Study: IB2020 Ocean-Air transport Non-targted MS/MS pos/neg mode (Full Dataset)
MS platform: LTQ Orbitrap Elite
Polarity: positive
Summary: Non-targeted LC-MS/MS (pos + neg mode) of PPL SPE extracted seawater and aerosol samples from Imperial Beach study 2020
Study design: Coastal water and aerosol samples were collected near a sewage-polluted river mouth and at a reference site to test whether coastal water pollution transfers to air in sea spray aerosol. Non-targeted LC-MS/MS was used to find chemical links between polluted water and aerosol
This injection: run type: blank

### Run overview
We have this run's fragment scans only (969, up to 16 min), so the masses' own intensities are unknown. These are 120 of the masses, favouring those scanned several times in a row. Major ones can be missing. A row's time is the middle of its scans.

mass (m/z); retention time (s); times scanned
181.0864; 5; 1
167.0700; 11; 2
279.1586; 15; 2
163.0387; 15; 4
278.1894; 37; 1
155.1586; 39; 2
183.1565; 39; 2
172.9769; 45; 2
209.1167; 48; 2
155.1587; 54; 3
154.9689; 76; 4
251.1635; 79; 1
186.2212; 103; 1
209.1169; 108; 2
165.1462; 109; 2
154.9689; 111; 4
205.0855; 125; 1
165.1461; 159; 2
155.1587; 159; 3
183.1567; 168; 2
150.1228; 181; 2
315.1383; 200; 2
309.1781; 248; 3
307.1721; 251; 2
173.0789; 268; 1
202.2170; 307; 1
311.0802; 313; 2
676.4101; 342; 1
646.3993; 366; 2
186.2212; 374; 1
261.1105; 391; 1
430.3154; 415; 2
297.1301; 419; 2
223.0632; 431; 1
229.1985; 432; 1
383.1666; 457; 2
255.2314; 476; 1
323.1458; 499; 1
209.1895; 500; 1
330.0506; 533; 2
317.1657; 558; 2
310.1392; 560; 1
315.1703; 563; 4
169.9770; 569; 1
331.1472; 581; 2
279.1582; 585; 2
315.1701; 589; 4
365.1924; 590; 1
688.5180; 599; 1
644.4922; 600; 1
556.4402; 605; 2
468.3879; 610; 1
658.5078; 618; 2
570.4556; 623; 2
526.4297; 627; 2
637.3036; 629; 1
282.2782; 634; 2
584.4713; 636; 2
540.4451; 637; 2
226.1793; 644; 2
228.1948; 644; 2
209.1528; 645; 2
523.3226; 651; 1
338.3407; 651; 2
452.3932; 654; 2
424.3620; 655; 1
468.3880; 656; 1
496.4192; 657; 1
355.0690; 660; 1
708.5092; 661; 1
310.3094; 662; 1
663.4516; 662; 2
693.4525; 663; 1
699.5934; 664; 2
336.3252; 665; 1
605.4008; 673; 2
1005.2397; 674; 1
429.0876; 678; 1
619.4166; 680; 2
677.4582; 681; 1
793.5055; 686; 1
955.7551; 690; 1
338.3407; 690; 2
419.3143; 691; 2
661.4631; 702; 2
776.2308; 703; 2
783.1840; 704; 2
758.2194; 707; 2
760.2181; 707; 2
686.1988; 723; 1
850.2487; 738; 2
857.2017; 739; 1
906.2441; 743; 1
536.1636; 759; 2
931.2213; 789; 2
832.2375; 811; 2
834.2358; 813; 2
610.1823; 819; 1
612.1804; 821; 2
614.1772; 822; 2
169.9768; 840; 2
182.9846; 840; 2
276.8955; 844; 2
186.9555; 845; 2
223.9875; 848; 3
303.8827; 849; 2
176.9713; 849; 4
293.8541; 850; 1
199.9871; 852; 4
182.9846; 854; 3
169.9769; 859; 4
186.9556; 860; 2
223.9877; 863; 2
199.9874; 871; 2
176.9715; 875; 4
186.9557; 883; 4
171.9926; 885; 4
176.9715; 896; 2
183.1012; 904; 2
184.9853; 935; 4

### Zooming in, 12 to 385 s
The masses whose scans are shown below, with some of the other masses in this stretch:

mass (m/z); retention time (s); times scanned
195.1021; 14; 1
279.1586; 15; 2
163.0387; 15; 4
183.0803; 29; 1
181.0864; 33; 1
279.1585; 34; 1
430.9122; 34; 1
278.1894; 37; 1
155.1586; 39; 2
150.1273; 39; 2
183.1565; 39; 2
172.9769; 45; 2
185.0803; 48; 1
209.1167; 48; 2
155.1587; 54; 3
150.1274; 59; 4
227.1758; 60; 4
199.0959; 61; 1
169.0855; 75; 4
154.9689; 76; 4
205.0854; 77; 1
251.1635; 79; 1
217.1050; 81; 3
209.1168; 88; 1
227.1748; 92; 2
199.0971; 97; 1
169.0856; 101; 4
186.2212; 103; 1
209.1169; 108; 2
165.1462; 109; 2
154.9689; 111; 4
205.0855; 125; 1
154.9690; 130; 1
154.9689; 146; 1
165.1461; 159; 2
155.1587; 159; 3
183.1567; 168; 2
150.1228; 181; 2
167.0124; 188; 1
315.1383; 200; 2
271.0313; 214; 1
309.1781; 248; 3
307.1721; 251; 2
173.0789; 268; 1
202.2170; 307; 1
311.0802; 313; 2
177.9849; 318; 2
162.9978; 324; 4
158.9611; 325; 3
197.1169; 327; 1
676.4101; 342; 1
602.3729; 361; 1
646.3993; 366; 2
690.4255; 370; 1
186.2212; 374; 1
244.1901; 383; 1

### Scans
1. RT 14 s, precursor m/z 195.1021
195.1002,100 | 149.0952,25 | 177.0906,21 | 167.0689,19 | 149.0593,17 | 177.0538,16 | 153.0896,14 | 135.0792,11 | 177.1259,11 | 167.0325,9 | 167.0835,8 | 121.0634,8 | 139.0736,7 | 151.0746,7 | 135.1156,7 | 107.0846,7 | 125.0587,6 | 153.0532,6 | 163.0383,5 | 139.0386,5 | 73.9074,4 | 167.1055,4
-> Likely formula C11H14O3 ([M+H]+, ion C11H15O3+).
Peak assignments: 195.1002 = C11H15O3+ precursor; 177.0906 = C11H13O2+ (H2O lost); 167.1055 = C10H15O2+ (CO lost); 167.0689 = C9H11O3+ (C2H4 lost); 153.0896 = C9H13O2+ (C2H2O lost); 153.0532 = C8H9O3+ (C3H6 lost); 151.0746 = C9H11O2+ (C2H4O lost); 149.0952 = C10H13O+ (CH2O2 lost); 149.0593 = C9H9O2+ (C2H6O lost); 139.0736 = C8H11O2+ (C3H4O lost); 139.0386 = C7H7O3+ (C4H8 lost); 135.0792 = C9H11O+ (C2H4O2 lost); 125.0587 = C7H9O2+ (C4H6O lost); 121.0634 = C8H9O+ (C3H6O2 lost); 107.0846 = C8H11+ (C3H4O3 lost)

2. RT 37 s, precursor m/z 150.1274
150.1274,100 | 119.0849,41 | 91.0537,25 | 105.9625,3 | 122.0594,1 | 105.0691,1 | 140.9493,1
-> The ion is C10H16N+.
Peak assignments: 150.1274 = C10H16N+ precursor; 119.0849 = C9H11+ (CH5N lost); 91.0537 = C7H7+ (C3H9N lost)

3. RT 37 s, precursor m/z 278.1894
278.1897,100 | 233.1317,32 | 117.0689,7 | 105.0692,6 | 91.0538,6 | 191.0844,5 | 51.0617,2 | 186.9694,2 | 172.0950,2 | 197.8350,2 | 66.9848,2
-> The ion is C20H24N+.
Peak assignments: 278.1897 = C20H24N+ precursor; 233.1317 = C18H17+ (C2H7N lost); 191.0844 = C15H11+ (C5H13N lost); 117.0689 = C9H9+; 105.0692 = C8H9+; 91.0538 = C7H7+

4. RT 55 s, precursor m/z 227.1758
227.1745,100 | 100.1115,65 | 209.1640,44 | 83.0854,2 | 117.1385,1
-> The ion is C12H23N2O2+.
Peak assignments: 227.1745 = C12H23N2O2+ precursor; 209.1640 = C12H21N2O+ (H2O lost); 100.1115 = C6H14N+

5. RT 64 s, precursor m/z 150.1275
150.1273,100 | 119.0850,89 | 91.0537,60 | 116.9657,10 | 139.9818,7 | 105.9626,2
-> The ion is C10H16N+.
Peak assignments: 150.1273 = C10H16N+ precursor; 119.0850 = C9H11+ (CH5N lost); 91.0537 = C7H7+ (C3H9N lost)

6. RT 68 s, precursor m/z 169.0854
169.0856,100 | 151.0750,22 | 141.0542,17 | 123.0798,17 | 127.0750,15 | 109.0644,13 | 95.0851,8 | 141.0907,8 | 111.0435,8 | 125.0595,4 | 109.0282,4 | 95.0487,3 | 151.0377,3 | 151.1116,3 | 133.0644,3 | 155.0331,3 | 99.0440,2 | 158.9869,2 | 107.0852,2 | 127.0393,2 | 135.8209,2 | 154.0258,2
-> Likely formula C9H12O3 ([M+H]+, ion C9H13O3+).
Peak assignments: 169.0856 = C9H13O3+ precursor; 151.0750 = C9H11O2+ (H2O lost); 141.0907 = C8H13O2+ (CO lost); 141.0542 = C7H9O3+ (C2H4 lost); 133.0644 = C9H9O+ (2 H2O lost); 127.0750 = C7H11O2+ (C2H2O lost); 127.0393 = C6H7O3+ (C3H6 lost); 125.0595 = C7H9O2+ (C2H4O lost); 123.0798 = C8H11O+ (CH2O2 lost); 111.0435 = C6H7O2+ (C3H6O lost); 109.0644 = C7H9O+ (C2H4O2 lost); 109.0282 = C6H5O2+ (C3H8O lost); 107.0852 = C8H11+ (CH2O3 lost); 99.0440 = C5H7O2+ (C4H6O lost); 95.0851 = C7H11+ (C2H2O3 lost); 95.0487 = C6H7O+ (C3H6O2 lost)
Possible structures for C9H12O3 [M+H]+ (probability): 3-methyl-2-(3-oxobutyl)-2H-furan-5-one, CC(=O)CCC1OC(=O)C=C1C (13%); 3,5-dimethyl-5-(2-oxopropyl)furan-2-one, CC(=O)CC1(C)C=C(C)C(=O)O1 (4%); 8-oxaspiro[4.5]decane-7,9-dione, O=C1CC2(CCCC2)CC(=O)O1 (3%); other (80%)

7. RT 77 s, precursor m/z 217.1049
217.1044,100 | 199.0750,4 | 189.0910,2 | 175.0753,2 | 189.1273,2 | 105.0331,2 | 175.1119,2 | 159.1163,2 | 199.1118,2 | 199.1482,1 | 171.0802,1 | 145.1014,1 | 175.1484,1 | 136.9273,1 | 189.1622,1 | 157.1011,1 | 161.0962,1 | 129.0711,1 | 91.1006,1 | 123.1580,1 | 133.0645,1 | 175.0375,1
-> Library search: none. Formula: undetermined. By mass alone: 159.1163 C12H15+, 157.1011 C12H13+, 145.1014 C11H13+.

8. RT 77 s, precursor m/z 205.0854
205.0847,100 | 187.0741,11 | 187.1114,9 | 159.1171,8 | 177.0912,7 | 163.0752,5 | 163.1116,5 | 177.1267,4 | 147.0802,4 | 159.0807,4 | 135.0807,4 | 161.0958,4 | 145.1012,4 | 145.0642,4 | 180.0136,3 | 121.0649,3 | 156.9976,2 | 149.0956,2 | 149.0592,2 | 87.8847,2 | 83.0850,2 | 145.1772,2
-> Ion formula probably C12H13O3+.
Peak assignments: 205.0847 = C12H13O3+ precursor; 187.0741 = C12H11O2+ (H2O lost); 177.0912 = C11H13O2+ (CO lost); 163.0752 = C10H11O2+ (C2H2O lost); 161.0958 = C11H13O+ (CO2 lost); 159.0807 = C11H11O+ (CH2O2 lost); 149.0956 = C10H13O+ (C2O2 lost); 149.0592 = C9H9O2+ (C3H4O lost); 147.0802 = C10H11O+ (C2H2O2 lost); 145.0642 = C10H9O+ (C2H4O2 lost); 135.0807 = C9H11O+ (C3H2O2 lost); 121.0649 = C8H9O+ (C4H4O2 lost)

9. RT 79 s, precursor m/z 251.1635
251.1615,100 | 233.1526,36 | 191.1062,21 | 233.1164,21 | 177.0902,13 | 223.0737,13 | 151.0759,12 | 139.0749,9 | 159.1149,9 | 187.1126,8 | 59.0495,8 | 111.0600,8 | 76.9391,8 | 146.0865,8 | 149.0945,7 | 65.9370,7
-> The ion is C15H23O3+.
Peak assignments: 251.1615 = C15H23O3+ precursor; 233.1526 = C15H21O2+ (H2O lost); 191.1062 = C12H15O2+ (C3H8O lost); 177.0902 = C11H13O2+ (C4H10O lost); 159.1149 = C12H15+ (C3H8O3 lost); 149.0945 = C10H13O+; 139.0749 = C8H11O2+; 59.0495 = C3H7O+

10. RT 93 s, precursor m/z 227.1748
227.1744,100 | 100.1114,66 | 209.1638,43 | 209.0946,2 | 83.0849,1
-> The ion is C12H23N2O2+.
Peak assignments: 227.1744 = C12H23N2O2+ precursor; 209.1638 = C12H21N2O+ (H2O lost); 100.1114 = C6H14N+

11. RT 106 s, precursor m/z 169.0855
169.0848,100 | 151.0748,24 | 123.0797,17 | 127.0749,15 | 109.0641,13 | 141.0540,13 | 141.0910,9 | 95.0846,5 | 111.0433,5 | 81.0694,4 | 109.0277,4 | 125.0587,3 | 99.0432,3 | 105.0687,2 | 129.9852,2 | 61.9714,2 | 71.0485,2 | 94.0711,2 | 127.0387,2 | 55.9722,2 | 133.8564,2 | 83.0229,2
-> Likely formula C9H12O3 ([M+H]+, ion C9H13O3+).
Peak assignments: 169.0848 = C9H13O3+ precursor; 151.0748 = C9H11O2+ (H2O lost); 141.0910 = C8H13O2+ (CO lost); 141.0540 = C7H9O3+ (C2H4 lost); 127.0749 = C7H11O2+ (C2H2O lost); 127.0387 = C6H7O3+ (C3H6 lost); 125.0587 = C7H9O2+ (C2H4O lost); 123.0797 = C8H11O+ (CH2O2 lost); 111.0433 = C6H7O2+ (C3H6O lost); 109.0641 = C7H9O+ (C2H4O2 lost); 109.0277 = C6H5O2+ (C3H8O lost); 105.0687 = C8H9+ (CH2O2 + H2O lost); 99.0432 = C5H7O2+ (C4H6O lost); 95.0846 = C7H11+ (C2H2O3 lost); 81.0694 = C6H9+ (C3H4O3 lost); 71.0485 = C4H7O+ (C5H6O2 lost)
Possible structures for C9H12O3 [M+H]+ (probability): 3-methyl-2-(3-oxobutyl)-2H-furan-5-one, CC(=O)CCC1OC(=O)C=C1C (13%); 3,5-dimethyl-5-(2-oxopropyl)furan-2-one, CC(=O)CC1(C)C=C(C)C(=O)O1 (4%); 8-oxaspiro[4.5]decane-7,9-dione, O=C1CC2(CCCC2)CC(=O)O1 (3%); other (80%)

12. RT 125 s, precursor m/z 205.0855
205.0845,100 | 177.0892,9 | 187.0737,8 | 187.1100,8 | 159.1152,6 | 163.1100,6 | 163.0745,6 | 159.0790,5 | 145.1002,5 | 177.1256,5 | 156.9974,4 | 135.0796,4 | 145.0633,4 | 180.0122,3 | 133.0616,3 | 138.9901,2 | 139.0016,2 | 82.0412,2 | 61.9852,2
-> Ion formula probably C12H13O3+.
Peak assignments: 205.0845 = C12H13O3+ precursor; 187.0737 = C12H11O2+ (H2O lost); 177.0892 = C11H13O2+ (CO lost); 163.0745 = C10H11O2+ (C2H2O lost); 159.0790 = C11H11O+ (CH2O2 lost); 145.0633 = C10H9O+ (C2H4O2 lost); 135.0796 = C9H11O+ (C3H2O2 lost)

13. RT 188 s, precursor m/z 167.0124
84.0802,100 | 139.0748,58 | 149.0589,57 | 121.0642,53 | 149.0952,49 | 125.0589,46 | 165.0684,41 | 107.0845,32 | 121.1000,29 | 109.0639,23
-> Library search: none. Formula: undetermined.

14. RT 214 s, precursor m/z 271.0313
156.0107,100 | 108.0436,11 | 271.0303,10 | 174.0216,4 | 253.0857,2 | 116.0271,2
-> C9H10N4O2S2, seen as [M+H]+; assigned to sulfamethizole, Cc1nnc(NS(=O)(=O)c2ccc(N)cc2)s1. Class: Benzene and substituted derivatives.
Peak assignments: 271.0303 = C9H11N4O2S2+ precursor; 156.0107 = C6H6NO2S+ (piece *S(=O)(=O)c1ccc(N)cc1); 108.0436 = C6H6NO+
Possible structures for C9H10N4O2S2 [M+H]+ (probability): sulfamethizole, Cc1nnc(NS(=O)(=O)c2ccc(N)cc2)s1 (91%); other (9%)

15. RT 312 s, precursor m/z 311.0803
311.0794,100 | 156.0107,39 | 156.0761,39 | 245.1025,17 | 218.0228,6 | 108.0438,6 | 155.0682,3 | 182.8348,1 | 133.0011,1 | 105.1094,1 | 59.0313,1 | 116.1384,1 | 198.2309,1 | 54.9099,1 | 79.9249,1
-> [M+H]+ of Sulfadimethoxine (C12H14N4O4S); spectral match. COc1cc(NS(=O)(=O)c2ccc(N)cc2)nc(OC)n1.
Peak assignments: 311.0794 = C12H15N4O4S+ precursor; 245.1025 = C12H13N4O2+ (H2O2S lost); 218.0228 = C6H8N3O4S+ (piece *S(=O)(=O)Nc1cc(OC)nc(OC)n1); 156.0761 = C6H10N3O2+ (piece *Nc1cc(OC)nc(OC)n1); 156.0107 = C6H6NO2S+ (piece *S(=O)(=O)c1ccc(N)cc1); 108.0438 = C6H6NO+

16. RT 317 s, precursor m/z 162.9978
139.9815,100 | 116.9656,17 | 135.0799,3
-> Reads as inorganic or metal-containing ion.

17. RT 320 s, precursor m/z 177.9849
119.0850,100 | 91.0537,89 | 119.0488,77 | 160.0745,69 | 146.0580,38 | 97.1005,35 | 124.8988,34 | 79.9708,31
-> Reads as inorganic or metal-containing ion. This scan alone may not settle the call.

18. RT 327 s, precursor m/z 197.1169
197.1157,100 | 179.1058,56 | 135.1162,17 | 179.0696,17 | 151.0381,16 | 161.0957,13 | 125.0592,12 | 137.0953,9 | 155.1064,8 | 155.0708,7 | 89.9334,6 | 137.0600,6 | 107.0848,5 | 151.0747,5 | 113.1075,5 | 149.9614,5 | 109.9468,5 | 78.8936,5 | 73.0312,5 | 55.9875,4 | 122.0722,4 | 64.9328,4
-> The ion is C11H17O3+.
Peak assignments: 197.1157 = C11H17O3+ precursor; 179.1058 = C11H15O2+ (H2O lost); 161.0957 = C11H13O+ (2 H2O lost); 155.1064 = C9H15O2+ (C2H2O lost); 151.0747 = C9H11O2+ (C2H6O lost); 137.0953 = C9H13O+ (C2H4O2 lost); 137.0600 = C8H9O2+ (C3H8O lost); 135.1162 = C10H15+ (CH2O3 lost); 125.0592 = C7H9O2+ (C4H8O lost); 107.0848 = C8H11+ (C3H6O3 lost)
Possible structures for C11H16O3 [M+H]+ (probability): CC1(C)CC(O)CC2(C)OC1=CC2=O (10%); Loliolide, CC1(C)CC(O)CC2(C)OC(=O)C=C12 (9%); other (81%)

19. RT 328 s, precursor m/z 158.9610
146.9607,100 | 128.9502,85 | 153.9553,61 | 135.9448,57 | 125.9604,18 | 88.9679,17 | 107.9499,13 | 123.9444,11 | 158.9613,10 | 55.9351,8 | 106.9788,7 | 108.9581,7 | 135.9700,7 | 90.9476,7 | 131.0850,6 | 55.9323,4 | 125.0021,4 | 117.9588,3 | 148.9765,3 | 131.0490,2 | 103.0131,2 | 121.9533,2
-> Reads as inorganic or metal-containing ion.

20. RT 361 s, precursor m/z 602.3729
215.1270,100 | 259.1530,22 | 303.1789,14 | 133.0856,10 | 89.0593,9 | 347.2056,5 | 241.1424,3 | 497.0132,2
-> Likely formula C27H52O13 ([M+NH4]+, ion C27H56NO13+).
Peak assignments: 303.1789 = C15H27O6+; 259.1530 = C13H23O5+; 215.1270 = C11H19O4+; 133.0856 = C6H13O3+; 89.0593 = C4H9O2+
Possible structures for C27H52O13 [M+NH4]+ (probability): O=C(O)CCCCCCCC(=O)OCCOCCOCCOCCOCCOCCOCCOCCOCCO (in silico) (15%); O=C(CCCCCCCC(=O)OCCOCCOCCOCCOCCO)OCCOCCOCCOCCO (in silico) (7%); other (78%)

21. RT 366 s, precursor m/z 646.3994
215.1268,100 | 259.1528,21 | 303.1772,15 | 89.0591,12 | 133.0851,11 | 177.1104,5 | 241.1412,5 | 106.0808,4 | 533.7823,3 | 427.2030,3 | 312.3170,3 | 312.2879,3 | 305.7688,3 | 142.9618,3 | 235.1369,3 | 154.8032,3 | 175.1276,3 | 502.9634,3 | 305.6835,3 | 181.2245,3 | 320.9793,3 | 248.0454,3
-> Likely formula C29H56O14 ([M+NH4]+, ion C29H60NO14+).
Peak assignments: 303.1772 = C15H27O6+; 259.1528 = C13H23O5+; 241.1412 = C13H21O4+; 215.1268 = C11H19O4+; 177.1104 = C8H17O4+; 133.0851 = C6H13O3+; 89.0591 = C4H9O2+
Possible structures for C29H56O14 [M+NH4]+ (probability): O=C(O)CCCCCCCC(=O)OCCOCCOCCOCCOCCOCCOCCOCCOCCOCCO (in silico) (16%); other (84%)

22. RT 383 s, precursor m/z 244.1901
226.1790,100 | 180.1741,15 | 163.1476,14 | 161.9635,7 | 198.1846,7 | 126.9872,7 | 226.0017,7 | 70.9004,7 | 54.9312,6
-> Likely formula C13H25NO3 ([M+H]+, ion C13H26NO3+).
Peak assignments: 226.1790 = C13H24NO2+ (H2O lost); 198.1846 = C12H24NO+ (CH2O2 lost); 180.1741 = C12H22N+ (CH2O2 + H2O lost); 163.1476 = C12H19+
Possible structures for C13H25NO3 [M+H]+ (probability): 13-amino-13-oxotridecanoic acid, NC(=O)CCCCCCCCCCCC(=O)O (in silico) (8%); N-Undecanoylglycine, CCCCCCCCCCC(=O)NCC(=O)O (5%); NCCCC(=O)CCCCCCCCC(=O)O (in silico) (4%); other (83%)

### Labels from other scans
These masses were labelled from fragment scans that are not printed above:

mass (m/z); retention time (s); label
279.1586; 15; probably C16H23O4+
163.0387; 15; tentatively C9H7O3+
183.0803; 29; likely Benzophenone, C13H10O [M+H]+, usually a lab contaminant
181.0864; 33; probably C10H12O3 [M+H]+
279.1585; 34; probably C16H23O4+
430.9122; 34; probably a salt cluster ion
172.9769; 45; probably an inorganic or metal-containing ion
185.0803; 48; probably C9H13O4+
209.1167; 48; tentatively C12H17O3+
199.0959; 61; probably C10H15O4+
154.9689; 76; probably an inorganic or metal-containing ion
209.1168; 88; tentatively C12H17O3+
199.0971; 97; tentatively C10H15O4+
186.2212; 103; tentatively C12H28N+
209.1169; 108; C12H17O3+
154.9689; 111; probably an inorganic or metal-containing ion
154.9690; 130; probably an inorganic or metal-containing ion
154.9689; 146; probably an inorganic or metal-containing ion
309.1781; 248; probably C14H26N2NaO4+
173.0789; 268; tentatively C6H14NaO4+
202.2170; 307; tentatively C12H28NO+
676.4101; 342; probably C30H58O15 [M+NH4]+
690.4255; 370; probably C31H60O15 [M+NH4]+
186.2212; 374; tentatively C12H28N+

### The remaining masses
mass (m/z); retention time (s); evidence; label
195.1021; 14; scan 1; probably C11H14O3 [M+H]+
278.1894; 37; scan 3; C20H24N+
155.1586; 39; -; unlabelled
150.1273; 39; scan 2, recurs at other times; C10H16N+ (perhaps background, or a peak's tail)
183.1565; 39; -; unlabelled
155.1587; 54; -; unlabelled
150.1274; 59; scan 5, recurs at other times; C10H16N+ (perhaps background, or a peak's tail)
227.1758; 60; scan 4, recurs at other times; C12H23N2O2+ (perhaps background, or a peak's tail)
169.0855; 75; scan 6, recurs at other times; probably C9H12O3 [M+H]+ (perhaps background, or a peak's tail)
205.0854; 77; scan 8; tentatively C12H13O3+
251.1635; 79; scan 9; C15H23O3+
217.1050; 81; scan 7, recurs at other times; unlabelled (perhaps background, or a peak's tail)
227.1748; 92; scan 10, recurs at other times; C12H23N2O2+ (perhaps background, or a peak's tail)
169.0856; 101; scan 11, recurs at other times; probably C9H12O3 [M+H]+ (perhaps background, or a peak's tail)
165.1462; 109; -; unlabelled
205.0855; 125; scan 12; tentatively C12H13O3+
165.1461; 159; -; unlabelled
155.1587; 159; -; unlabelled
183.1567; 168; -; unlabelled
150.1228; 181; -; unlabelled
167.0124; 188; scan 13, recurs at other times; unlabelled (perhaps background, or a peak's tail)
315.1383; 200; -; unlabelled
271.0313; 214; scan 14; sulfamethizole, C9H10N4O2S2 [M+H]+, often an added standard
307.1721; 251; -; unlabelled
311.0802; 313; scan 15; putatively Sulfadimethoxine, C12H14N4O4S [M+H]+, often an added standard
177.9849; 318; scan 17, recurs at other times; probably an inorganic or metal-containing ion (perhaps background, or a peak's tail)
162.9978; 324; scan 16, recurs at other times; probably an inorganic or metal-containing ion (perhaps background, or a peak's tail)
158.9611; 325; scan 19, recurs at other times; probably an inorganic or metal-containing ion (perhaps background, or a peak's tail)
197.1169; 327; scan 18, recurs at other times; C11H17O3+ (perhaps background, or a peak's tail)
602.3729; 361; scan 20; probably C27H52O13 [M+NH4]+
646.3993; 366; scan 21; probably C29H56O14 [M+NH4]+
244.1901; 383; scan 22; probably C13H25NO3 [M+H]+